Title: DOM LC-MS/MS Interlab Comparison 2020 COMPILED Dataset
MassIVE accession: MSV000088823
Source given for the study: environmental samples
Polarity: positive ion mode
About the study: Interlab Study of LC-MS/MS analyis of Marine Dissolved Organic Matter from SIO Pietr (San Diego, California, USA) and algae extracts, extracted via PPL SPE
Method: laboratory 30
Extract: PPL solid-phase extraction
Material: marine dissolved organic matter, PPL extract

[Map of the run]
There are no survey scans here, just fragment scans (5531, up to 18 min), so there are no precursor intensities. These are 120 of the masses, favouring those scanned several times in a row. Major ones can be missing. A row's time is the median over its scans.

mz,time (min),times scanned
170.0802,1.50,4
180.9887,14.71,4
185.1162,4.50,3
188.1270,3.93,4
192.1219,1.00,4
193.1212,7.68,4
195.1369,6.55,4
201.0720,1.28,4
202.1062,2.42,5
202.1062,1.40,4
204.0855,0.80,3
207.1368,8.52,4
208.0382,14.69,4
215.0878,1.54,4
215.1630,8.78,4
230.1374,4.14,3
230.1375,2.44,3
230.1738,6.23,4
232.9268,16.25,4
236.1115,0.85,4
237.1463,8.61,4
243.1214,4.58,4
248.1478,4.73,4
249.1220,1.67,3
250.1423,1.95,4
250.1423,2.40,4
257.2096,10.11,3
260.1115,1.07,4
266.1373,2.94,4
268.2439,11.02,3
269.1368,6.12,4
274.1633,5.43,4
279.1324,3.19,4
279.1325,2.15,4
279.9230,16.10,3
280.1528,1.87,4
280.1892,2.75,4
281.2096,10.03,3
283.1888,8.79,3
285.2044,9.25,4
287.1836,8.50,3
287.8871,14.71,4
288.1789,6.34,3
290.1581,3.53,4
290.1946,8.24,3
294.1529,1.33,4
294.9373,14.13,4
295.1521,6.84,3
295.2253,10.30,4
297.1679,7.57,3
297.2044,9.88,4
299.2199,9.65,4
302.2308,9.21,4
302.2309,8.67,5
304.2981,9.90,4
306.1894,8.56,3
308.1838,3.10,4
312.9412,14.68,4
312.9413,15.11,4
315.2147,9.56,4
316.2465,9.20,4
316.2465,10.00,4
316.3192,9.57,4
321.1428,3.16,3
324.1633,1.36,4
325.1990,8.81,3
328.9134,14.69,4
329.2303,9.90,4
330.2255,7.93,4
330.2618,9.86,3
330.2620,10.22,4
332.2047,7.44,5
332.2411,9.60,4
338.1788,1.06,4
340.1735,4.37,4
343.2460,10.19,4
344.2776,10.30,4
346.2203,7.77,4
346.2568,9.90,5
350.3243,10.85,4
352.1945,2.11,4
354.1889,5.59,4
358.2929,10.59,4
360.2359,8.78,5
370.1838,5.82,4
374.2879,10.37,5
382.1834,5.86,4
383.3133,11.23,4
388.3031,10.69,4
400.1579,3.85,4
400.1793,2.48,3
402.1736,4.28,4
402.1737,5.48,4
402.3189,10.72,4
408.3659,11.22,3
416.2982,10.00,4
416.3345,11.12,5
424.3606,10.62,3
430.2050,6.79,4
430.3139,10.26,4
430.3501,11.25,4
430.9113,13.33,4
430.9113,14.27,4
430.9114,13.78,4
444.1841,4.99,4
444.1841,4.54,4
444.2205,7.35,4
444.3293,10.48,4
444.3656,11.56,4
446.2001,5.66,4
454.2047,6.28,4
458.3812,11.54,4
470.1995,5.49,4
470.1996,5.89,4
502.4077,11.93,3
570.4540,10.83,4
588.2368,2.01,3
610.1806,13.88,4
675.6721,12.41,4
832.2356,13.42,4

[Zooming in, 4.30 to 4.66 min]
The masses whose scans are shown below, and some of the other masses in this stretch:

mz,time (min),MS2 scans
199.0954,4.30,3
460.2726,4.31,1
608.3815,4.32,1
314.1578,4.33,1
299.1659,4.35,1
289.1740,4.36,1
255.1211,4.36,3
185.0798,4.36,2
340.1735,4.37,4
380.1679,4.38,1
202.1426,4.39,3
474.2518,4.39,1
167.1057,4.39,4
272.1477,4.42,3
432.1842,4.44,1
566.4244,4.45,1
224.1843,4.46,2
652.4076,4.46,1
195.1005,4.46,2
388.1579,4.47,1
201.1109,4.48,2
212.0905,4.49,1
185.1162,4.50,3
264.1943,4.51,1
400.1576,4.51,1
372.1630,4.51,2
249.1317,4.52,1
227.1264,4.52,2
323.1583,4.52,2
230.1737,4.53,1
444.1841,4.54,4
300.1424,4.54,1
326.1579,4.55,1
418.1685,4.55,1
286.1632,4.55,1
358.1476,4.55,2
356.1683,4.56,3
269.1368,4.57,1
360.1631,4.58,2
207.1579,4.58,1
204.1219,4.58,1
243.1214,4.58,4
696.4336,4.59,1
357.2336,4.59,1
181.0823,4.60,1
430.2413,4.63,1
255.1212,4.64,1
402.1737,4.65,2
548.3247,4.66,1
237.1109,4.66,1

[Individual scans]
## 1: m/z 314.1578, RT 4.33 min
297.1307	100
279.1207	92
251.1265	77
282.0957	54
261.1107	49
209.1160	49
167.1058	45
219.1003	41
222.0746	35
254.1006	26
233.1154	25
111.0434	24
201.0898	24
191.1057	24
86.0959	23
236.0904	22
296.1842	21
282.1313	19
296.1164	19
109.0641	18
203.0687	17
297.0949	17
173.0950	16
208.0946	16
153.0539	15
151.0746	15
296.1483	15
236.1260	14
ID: The ion is C15H24NO6+. Estimated probability 1.00.
Peaks:
- 297.1307 C15H21O6+
- 296.1483 C15H22NO5+
- 282.1313 C14H20NO5+
- 279.1207 C15H19O5+
- 261.1107 C15H17O4+
- 254.1006 C12H16NO5+
- 251.1265 C14H19O4+
- 236.1260 C13H18NO3+
- 236.0904 C12H14NO4+
- 233.1154 C14H17O3+
- 219.1003 C13H15O3+
- 209.1160 C12H17O3+
- 208.0946 C11H14NO3+
- 203.0687 C12H11O3+
- 201.0898 C13H13O2+
- 191.1057 C12H15O2+
- 173.0950 C12H13O+
- 167.1058 C10H15O2+
- 153.0539 C8H9O3+
- 151.0746 C9H11O2+
- 111.0434 C6H7O2+
- 109.0641 C7H9O+

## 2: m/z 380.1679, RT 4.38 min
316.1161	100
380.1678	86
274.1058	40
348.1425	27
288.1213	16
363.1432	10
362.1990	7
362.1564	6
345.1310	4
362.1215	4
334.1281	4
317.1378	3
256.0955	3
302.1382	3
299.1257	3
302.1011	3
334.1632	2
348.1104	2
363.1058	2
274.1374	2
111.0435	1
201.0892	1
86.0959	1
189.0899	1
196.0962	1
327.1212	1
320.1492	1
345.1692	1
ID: The ion is C19H26NO7+. Estimated probability 0.99.
Peaks:
- 380.1678 precursor
- 348.1425 C18H22NO6+
- 345.1310 C19H21O6+
- 316.1161 C17H18NO5+
- 288.1213 C16H18NO4+
- 274.1058 C15H16NO4+

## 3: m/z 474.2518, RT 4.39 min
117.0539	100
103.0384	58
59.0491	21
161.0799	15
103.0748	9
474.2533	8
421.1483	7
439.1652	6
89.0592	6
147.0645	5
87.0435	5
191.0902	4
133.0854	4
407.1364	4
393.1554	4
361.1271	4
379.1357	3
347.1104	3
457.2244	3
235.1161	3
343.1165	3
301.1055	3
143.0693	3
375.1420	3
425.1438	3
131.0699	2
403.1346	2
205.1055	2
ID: C19H40NO12+; most likely C19H36O12 as [M+NH4]+. No structure assigned. Estimated probability 0.95. Class: Carboxylic acids and derivatives.
Chance of each structure for C19H36O12 [M+NH4]+:
- 0.59 COC(=O)COCCOCCOCCOCCOCCOCCOCCOCC(=O)O
- 0.41 something else
Peaks:
- 474.2533 precursor
- 191.0902 C8H15O5+
- 161.0799 C7H13O4+
- 147.0645 C6H11O4+
- 133.0854 C6H13O3+
- 117.0539 C5H9O3+
- 103.0748 C5H11O2+
- 103.0384 C4H7O3+
- 89.0592 C4H9O2+
- 87.0435 C4H7O2+
- 59.0491 C3H7O+

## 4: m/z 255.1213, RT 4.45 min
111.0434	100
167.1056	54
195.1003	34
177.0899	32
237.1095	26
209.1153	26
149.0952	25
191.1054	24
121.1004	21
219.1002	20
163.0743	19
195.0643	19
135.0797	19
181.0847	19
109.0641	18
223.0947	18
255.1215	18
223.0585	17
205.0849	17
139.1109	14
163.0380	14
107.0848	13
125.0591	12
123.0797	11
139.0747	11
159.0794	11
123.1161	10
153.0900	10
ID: The ion is C13H19O5+. Estimated probability 0.99.
Peaks:
- 255.1215 precursor
- 223.0947 C12H15O4+
- 219.1002 C13H15O3+
- 209.1153 C12H17O3+
- 205.0849 C12H13O3+
- 195.1003 C11H15O3+
- 195.0643 C10H11O4+
- 191.1054 C12H15O2+
- 181.0847 C10H13O3+
- 177.0899 C11H13O2+
- 167.1056 C10H15O2+
- 163.0743 C10H11O2+
- 159.0794 C11H11O+
- 153.0900 C9H13O2+
- 149.0952 C10H13O+
- 139.1109 C9H15O+
- 139.0747 C8H11O2+
- 135.0797 C9H11O+
- 125.0591 C7H9O2+
- 123.1161 C9H15+
- 123.0797 C8H11O+
- 121.1004 C9H13+
- 111.0434 C6H7O2+
- 109.0641 C7H9O+
- 107.0848 C8H11+

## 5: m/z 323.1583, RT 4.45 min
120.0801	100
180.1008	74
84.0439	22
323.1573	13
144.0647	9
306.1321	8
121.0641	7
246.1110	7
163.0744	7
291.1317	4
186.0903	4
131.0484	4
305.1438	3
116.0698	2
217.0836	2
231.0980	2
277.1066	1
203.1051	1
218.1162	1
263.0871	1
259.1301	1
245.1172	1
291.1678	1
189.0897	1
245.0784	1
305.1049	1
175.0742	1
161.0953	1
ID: The ion is C16H23N2O5+. Estimated probability 1.00. Class: Carboxylic acids and derivatives.
Peaks:
- 323.1573 precursor
- 306.1321 C16H20NO5+
- 291.1317 C15H19N2O4+
- 246.1110 C14H16NO3+
- 186.0903 C12H12NO+
- 180.1008 C10H14NO2+
- 163.0744 C10H11O2+
- 144.0647 C6H10NO3+
- 121.0641 C8H9O+
- 120.0801 C8H10N+
- 84.0439 C4H6NO+

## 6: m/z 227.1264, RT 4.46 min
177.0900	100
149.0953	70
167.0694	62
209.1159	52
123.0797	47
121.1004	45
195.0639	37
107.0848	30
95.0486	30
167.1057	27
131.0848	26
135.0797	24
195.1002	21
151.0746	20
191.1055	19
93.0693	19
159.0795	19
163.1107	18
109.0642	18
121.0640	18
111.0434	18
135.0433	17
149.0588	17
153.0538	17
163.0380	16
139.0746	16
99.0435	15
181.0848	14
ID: C12H19O4+; most likely C12H18O4 as [M+H]+. No structure assigned. Estimated probability 0.86.
Peaks:
- 209.1159 C12H17O3+
- 195.1002 C11H15O3+
- 191.1055 C12H15O2+
- 181.0848 C10H13O3+
- 177.0900 C11H13O2+
- 167.1057 C10H15O2+
- 167.0694 C9H11O3+
- 163.1107 C11H15O+
- 159.0795 C11H11O+
- 153.0538 C8H9O3+
- 151.0746 C9H11O2+
- 149.0953 C10H13O+
- 149.0588 C9H9O2+
- 139.0746 C8H11O2+
- 135.0797 C9H11O+
- 131.0848 C10H11+
- 123.0797 C8H11O+
- 121.1004 C9H13+
- 121.0640 C8H9O+
- 111.0434 C6H7O2+
- 109.0642 C7H9O+
- 107.0848 C8H11+
- 99.0435 C5H7O2+
- 95.0486 C6H7O+
- 93.0693 C7H9+

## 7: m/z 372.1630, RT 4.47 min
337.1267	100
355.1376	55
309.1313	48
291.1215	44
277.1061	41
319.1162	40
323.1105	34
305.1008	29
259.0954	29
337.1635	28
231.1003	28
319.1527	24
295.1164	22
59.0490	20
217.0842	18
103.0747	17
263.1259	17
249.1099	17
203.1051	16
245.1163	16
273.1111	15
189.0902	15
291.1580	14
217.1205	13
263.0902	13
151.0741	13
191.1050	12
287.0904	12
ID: C17H26NO8+; most likely C17H22O8 as [M+NH4]+. No structure assigned. Estimated probability 0.94.
Peaks:
- 355.1376 C17H23O8+
- 337.1267 C17H21O7+
- 323.1105 C16H19O7+
- 319.1162 C17H19O6+
- 309.1313 C16H21O6+
- 305.1008 C16H17O6+
- 295.1164 C15H19O6+
- 291.1215 C16H19O5+
- 287.0904 C16H15O5+
- 277.1061 C15H17O5+
- 273.1111 C16H17O4+
- 263.1259 C15H19O4+
- 263.0902 C14H15O5+
- 259.0954 C15H15O4+
- 249.1099 C14H17O4+
- 245.1163 C15H17O3+
- 231.1003 C14H15O3+
- 217.1205 C14H17O2+
- 203.1051 C13H15O2+
- 191.1050 C12H15O2+
- 189.0902 C12H13O2+
- 151.0741 C9H11O2+
- 103.0747 C5H11O2+
- 59.0490 C3H7O+

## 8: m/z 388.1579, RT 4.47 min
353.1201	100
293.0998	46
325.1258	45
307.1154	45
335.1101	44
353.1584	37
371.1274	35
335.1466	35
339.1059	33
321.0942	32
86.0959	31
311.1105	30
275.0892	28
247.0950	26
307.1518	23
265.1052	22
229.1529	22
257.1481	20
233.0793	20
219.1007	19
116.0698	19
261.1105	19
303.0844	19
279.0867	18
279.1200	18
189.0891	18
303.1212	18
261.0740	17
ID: The ion is C17H26NO9+. Estimated probability 1.00. Class: Prenol lipids.
Peaks:
- 353.1201 C17H21O8+
- 339.1059 C16H19O8+
- 335.1101 C17H19O7+
- 325.1258 C16H21O7+
- 321.0942 C16H17O7+
- 311.1105 C15H19O7+
- 307.1154 C16H19O6+
- 303.0844 C16H15O6+
- 293.0998 C15H17O6+
- 275.0892 C15H15O5+
- 265.1052 C14H17O5+
- 261.1105 C15H17O4+
- 261.0740 C14H13O5+
- 247.0950 C14H15O4+
- 219.1007 C13H15O3+
- 189.0891 C12H13O2+

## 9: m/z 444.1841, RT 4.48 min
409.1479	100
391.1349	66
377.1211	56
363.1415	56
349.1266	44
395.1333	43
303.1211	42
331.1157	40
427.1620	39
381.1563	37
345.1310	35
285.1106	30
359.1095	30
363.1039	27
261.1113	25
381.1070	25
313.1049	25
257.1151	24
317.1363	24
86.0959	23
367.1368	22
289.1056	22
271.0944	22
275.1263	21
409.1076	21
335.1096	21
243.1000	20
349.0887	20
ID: The ion is C20H30NO10+. Estimated probability 1.00.
Peaks:
- 409.1479 C20H25O9+
- 377.1211 C19H21O8+
- 367.1368 C18H23O8+
- 363.1415 C19H23O7+
- 359.1095 C19H19O7+
- 349.1266 C18H21O7+
- 349.0887 C17H17O8+
- 345.1310 C19H21O6+
- 335.1096 C17H19O7+
- 331.1157 C18H19O6+
- 317.1363 C18H21O5+
- 313.1049 C18H17O5+
- 303.1211 C17H19O5+
- 285.1106 C17H17O4+
- 275.1263 C16H19O4+
- 261.1113 C15H17O4+
- 243.1000 C15H15O3+

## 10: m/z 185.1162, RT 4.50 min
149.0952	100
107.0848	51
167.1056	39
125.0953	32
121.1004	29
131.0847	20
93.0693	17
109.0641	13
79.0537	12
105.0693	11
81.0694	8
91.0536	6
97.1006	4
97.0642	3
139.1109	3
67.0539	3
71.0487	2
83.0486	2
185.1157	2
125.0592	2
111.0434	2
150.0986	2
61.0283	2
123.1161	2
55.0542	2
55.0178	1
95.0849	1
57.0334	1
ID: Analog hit: 3-hydroxy-4-decenoic acid | CCCCCC=CC(O)CC(=O)O | [M+H-H2O]+ | delta +15.9949 | +O. Ion formula C10H17O3+. The formula is firmer than the structure.
Peaks:
- 185.1157 precursor
- 167.1056 C10H15O2+
- 149.0952 C10H13O+
- 139.1109 C9H15O+
- 131.0847 C10H11+
- 125.0953 C8H13O+
- 125.0592 C7H9O2+
- 123.1161 C9H15+
- 111.0434 C6H7O2+
- 109.0641 C7H9O+
- 107.0848 C8H11+
- 105.0693 C8H9+
- 97.0642 C6H9O+
- 95.0849 C7H11+
- 93.0693 C7H9+
- 91.0536 C7H7+
- 83.0486 C5H7O+
- 81.0694 C6H9+
- 79.0537 C6H7+
- 71.0487 C4H7O+
- 67.0539 C5H7+
- 57.0334 C3H5O+
- 55.0542 C4H7+

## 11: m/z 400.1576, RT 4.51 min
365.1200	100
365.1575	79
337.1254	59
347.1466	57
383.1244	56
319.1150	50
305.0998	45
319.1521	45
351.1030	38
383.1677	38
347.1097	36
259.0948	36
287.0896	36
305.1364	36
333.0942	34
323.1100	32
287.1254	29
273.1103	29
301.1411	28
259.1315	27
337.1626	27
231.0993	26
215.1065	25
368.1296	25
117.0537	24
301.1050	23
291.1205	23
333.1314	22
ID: The ion is C18H26NO9+. Estimated probability 1.00.
Peaks:
- 365.1200 C18H21O8+
- 347.1097 C18H19O7+
- 337.1254 C17H21O7+
- 333.0942 C17H17O7+
- 323.1100 C16H19O7+
- 319.1150 C17H19O6+
- 305.1364 C17H21O5+
- 305.0998 C16H17O6+
- 301.1050 C17H17O5+
- 291.1205 C16H19O5+
- 287.1254 C17H19O4+
- 287.0896 C16H15O5+
- 273.1103 C16H17O4+
- 259.1315 C16H19O3+
- 259.0948 C15H15O4+
- 231.0993 C14H15O3+
- 117.0537 C5H9O3+

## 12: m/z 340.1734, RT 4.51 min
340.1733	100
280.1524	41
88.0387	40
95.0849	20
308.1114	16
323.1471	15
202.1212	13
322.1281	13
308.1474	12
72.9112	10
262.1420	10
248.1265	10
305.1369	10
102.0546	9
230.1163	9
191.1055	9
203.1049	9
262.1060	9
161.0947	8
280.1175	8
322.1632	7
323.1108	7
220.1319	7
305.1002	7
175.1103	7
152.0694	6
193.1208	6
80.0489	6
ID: The ion is C17H26NO6+. Estimated probability 1.00. Class: Carboxylic acids and derivatives.
Peaks:
- 340.1733 precursor
- 323.1471 C17H23O6+
- 322.1632 C17H24NO5+
- 308.1474 C16H22NO5+
- 305.1369 C17H21O5+
- 280.1524 C15H22NO4+
- 262.1420 C15H20NO3+
- 262.1060 C14H16NO4+
- 248.1265 C14H18NO3+
- 230.1163 C14H16NO2+
- 220.1319 C13H18NO2+
- 203.1049 C13H15O2+
- 202.1212 C13H16NO+
- 193.1208 C12H17O2+
- 191.1055 C12H15O2+
- 175.1103 C12H15O+
- 161.0947 C11H13O+
- 152.0694 C8H10NO2+
- 102.0546 C4H8NO2+
- 95.0849 C7H11+
- 88.0387 C3H6NO2+
- 80.0489 C5H6N+

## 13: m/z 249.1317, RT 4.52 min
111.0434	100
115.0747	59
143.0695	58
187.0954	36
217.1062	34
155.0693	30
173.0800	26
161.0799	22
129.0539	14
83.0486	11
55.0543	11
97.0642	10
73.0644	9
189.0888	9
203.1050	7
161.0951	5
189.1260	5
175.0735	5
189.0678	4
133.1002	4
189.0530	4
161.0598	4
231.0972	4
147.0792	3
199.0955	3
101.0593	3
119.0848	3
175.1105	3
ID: C11H21O6+; most likely C11H20O6 as [M+H]+. No structure assigned. Estimated probability 0.97.
Chance of each structure for C11H20O6 [M+H]+:
- 0.13 6-O-[2-(2-hydroxyethoxy)ethyl] 1-O-methyl hexanedioate, COC(=O)CCCCC(=O)OCCOCCO (in silico)
- 0.04 O=C(O)CCCCCC(=O)OCCOCCO (in silico)
- 0.83 something else
Peaks:
- 217.1062 C10H17O5+
- 187.0954 C9H15O4+
- 173.0800 C8H13O4+
- 161.0799 C7H13O4+
- 155.0693 C8H11O3+
- 143.0695 C7H11O3+
- 129.0539 C6H9O3+
- 115.0747 C6H11O2+
- 111.0434 C6H7O2+
- 97.0642 C6H9O+
- 83.0486 C5H7O+
- 73.0644 C4H9O+
- 55.0543 C4H7+

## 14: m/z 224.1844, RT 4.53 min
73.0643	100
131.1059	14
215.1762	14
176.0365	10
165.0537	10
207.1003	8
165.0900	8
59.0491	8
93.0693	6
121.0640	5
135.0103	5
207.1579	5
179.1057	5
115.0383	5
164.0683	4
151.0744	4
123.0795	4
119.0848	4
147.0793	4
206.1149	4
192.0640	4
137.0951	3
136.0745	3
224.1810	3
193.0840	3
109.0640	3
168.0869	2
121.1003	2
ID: C10H26NO4+; most likely C10H22O4 as [M+NH4]+. No structure assigned. Estimated probability 0.95. Class: Organooxygen compounds.
Peaks:
- 207.1579 C10H23O4+
- 131.1059 C7H15O2+
- 93.0693 C7H9+
- 73.0643 C4H9O+
- 59.0491 C3H7O+

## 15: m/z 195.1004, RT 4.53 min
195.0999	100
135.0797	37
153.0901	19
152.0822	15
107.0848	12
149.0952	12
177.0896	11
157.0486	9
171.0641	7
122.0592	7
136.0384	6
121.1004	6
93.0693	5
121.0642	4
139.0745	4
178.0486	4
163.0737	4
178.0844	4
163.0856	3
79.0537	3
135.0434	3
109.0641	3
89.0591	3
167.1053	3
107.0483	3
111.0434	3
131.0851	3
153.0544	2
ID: The ion is C11H15O3+. Estimated probability 1.00.
Peaks:
- 195.0999 precursor
- 177.0896 C11H13O2+
- 167.1053 C10H15O2+
- 163.0737 C10H11O2+
- 153.0901 C9H13O2+
- 153.0544 C8H9O3+
- 152.0822 C9H12O2+•
- 149.0952 C10H13O+
- 139.0745 C8H11O2+
- 135.0797 C9H11O+
- 135.0434 C8H7O2+
- 131.0851 C10H11+
- 121.1004 C9H13+
- 121.0642 C8H9O+
- 111.0434 C6H7O2+
- 109.0641 C7H9O+
- 107.0848 C8H11+
- 107.0483 C7H7O+
- 93.0693 C7H9+
- 79.0537 C6H7+

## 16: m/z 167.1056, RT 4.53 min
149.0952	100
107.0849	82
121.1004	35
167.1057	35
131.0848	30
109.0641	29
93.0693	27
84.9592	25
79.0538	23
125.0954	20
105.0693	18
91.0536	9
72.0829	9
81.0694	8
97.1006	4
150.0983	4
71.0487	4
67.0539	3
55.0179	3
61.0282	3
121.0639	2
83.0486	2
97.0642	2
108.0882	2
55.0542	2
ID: The ion is C10H15O2+. Possibly formed in the source. Estimated probability 1.00.
Peaks:
- 167.1057 precursor
- 149.0952 C10H13O+
- 131.0848 C10H11+
- 125.0954 C8H13O+
- 121.1004 C9H13+
- 109.0641 C7H9O+
- 107.0849 C8H11+
- 105.0693 C8H9+
- 97.1006 C7H13+
- 93.0693 C7H9+
- 91.0536 C7H7+
- 81.0694 C6H9+
- 79.0538 C6H7+

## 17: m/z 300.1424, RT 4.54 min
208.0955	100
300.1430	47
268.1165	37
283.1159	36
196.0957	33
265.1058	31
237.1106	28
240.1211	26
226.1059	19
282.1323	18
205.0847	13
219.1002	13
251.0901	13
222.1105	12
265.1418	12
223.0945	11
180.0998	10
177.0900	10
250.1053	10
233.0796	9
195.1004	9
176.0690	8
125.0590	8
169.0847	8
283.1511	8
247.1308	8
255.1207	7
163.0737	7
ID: The ion is C14H22NO6+. Estimated probability 1.00.
Peaks:
- 300.1430 precursor
- 283.1159 C14H19O6+
- 282.1323 C14H20NO5+
- 268.1165 C13H18NO5+
- 265.1058 C14H17O5+
- 255.1207 C13H19O5+
- 251.0901 C13H15O5+
- 250.1053 C13H16NO4+
- 240.1211 C12H18NO4+
- 237.1106 C13H17O4+
- 233.0796 C13H13O4+
- 226.1059 C11H16NO4+
- 223.0945 C12H15O4+
- 222.1105 C12H16NO3+
- 219.1002 C13H15O3+
- 208.0955 C11H14NO3+
- 205.0847 C12H13O3+
- 196.0957 C10H14NO3+
- 195.1004 C11H15O3+
- 177.0900 C11H13O2+
- 169.0847 C9H13O3+
- 163.0737 C10H11O2+
- 125.0590 C7H9O2+

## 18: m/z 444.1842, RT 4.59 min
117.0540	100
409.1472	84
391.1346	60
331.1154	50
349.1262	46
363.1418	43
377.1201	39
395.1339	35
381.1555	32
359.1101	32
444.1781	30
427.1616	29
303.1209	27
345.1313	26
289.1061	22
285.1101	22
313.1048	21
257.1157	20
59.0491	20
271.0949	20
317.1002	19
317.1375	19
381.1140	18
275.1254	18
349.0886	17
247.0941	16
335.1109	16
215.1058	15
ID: C20H30NO10+; most likely C20H26O10 as [M+NH4]+. No structure assigned. Estimated probability 0.95.
Peaks:
- 409.1472 C20H25O9+
- 377.1201 C19H21O8+
- 363.1418 C19H23O7+
- 359.1101 C19H19O7+
- 349.1262 C18H21O7+
- 345.1313 C19H21O6+
- 335.1109 C17H19O7+
- 331.1154 C18H19O6+
- 317.1002 C17H17O6+
- 313.1048 C18H17O5+
- 303.1209 C17H19O5+
- 285.1101 C17H17O4+
- 275.1254 C16H19O4+
- 247.0941 C14H15O4+
- 215.1058 C14H15O2+
- 117.0540 C5H9O3+
- 59.0491 C3H7O+

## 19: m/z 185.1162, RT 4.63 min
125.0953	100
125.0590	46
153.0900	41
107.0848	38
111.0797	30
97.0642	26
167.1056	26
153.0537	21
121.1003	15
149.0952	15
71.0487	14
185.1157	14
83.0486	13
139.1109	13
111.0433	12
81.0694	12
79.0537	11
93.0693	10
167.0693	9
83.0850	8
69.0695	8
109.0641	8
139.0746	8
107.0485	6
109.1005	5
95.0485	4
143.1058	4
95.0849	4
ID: C10H17O3+; most likely C10H16O3 as [M+H]+. No structure assigned. Estimated probability 0.90.
Peaks:
- 185.1157 precursor
- 167.1056 C10H15O2+
- 153.0900 C9H13O2+
- 149.0952 C10H13O+
- 143.1058 C8H15O2+
- 139.1109 C9H15O+
- 139.0746 C8H11O2+
- 125.0953 C8H13O+
- 125.0590 C7H9O2+
- 121.1003 C9H13+
- 111.0797 C7H11O+
- 111.0433 C6H7O2+
- 109.1005 C8H13+
- 109.0641 C7H9O+
- 107.0848 C8H11+
- 107.0485 C7H7O+
- 97.0642 C6H9O+
- 95.0849 C7H11+
- 95.0485 C6H7O+
- 93.0693 C7H9+
- 83.0850 C6H11+
- 83.0486 C5H7O+
- 81.0694 C6H9+
- 79.0537 C6H7+
- 71.0487 C4H7O+
- 69.0695 C5H9+

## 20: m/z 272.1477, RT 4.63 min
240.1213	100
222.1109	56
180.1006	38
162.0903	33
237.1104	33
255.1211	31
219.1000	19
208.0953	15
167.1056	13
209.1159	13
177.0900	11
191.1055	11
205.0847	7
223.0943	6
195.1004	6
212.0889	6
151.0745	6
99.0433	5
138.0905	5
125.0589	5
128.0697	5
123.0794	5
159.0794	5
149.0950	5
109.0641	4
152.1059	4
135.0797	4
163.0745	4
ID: The ion is C13H22NO5+. Estimated probability 1.00.
Peaks:
- 255.1211 C13H19O5+
- 240.1213 C12H18NO4+
- 237.1104 C13H17O4+
- 223.0943 C12H15O4+
- 222.1109 C12H16NO3+
- 219.1000 C13H15O3+
- 209.1159 C12H17O3+
- 208.0953 C11H14NO3+
- 205.0847 C12H13O3+
- 195.1004 C11H15O3+
- 191.1055 C12H15O2+
- 180.1006 C10H14NO2+
- 177.0900 C11H13O2+
- 167.1056 C10H15O2+
- 163.0745 C10H11O2+
- 162.0903 C10H12NO+
- 159.0794 C11H11O+
- 152.1059 C9H14NO+
- 151.0745 C9H11O2+
- 149.0950 C10H13O+
- 138.0905 C8H12NO+
- 135.0797 C9H11O+
- 128.0697 C6H10NO2+
- 125.0589 C7H9O2+
- 123.0794 C8H11O+
- 109.0641 C7H9O+
- 99.0433 C5H7O2+

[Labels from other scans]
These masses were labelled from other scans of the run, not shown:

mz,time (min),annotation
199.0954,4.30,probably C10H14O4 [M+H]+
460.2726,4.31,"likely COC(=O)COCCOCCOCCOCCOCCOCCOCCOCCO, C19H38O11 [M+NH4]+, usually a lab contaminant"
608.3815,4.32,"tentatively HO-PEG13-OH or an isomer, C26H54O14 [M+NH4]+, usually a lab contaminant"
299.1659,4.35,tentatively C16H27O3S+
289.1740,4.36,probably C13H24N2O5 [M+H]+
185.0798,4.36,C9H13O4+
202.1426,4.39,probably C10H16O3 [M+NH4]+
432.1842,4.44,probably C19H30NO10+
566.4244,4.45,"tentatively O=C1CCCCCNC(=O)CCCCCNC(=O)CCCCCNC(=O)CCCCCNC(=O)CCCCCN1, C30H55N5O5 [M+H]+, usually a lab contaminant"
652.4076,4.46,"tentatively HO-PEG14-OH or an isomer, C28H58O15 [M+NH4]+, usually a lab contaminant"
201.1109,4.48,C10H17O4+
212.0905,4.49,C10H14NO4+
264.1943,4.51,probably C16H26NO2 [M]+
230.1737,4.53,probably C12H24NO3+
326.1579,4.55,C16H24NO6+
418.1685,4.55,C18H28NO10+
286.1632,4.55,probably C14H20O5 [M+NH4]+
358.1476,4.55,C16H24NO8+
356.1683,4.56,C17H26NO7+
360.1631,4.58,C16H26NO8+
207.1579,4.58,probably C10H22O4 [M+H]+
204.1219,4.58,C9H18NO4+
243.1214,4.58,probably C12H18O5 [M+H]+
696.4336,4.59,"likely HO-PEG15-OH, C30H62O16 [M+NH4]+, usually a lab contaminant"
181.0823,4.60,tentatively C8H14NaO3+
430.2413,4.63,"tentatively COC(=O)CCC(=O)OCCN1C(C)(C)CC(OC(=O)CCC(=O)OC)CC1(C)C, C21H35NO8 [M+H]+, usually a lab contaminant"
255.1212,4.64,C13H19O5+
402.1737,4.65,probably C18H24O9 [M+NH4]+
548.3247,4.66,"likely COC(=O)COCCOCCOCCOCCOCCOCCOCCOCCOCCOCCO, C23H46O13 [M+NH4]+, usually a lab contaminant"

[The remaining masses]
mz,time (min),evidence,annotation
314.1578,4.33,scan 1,C15H24NO6+
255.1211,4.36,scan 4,C13H19O5+
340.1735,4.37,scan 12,C17H26NO6+
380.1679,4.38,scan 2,C19H26NO7+
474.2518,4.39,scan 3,probably C19H36O12 [M+NH4]+
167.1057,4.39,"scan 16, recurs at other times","C10H15O2+ (perhaps background, or a peak's tail)"
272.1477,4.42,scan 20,C13H22NO5+
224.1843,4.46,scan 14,probably C10H22O4 [M+NH4]+
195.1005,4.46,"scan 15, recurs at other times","C11H15O3+ (perhaps background, or a peak's tail)"
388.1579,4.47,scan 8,C17H26NO9+
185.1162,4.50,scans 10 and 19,probably C10H16O3 [M+H]+
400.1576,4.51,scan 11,C18H26NO9+
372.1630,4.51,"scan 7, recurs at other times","probably C17H22O8 [M+NH4]+ (perhaps background, or a peak's tail)"
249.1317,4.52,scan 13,probably C11H20O6 [M+H]+
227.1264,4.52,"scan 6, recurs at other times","probably C12H18O4 [M+H]+ (perhaps background, or a peak's tail)"
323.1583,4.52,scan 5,C16H23N2O5+
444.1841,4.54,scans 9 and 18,probably C20H26O10 [M+NH4]+
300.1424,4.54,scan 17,C14H22NO6+
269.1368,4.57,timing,probably [M+H]+ of the molecule that gives 286.1632 (C14H20O5)
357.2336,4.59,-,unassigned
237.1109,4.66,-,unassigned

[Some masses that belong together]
- At 4.55 min, 2 masses probably come from one molecule, C14H20O5: 286.1632 [M+NH4]+ and 269.1368 [M+H]+.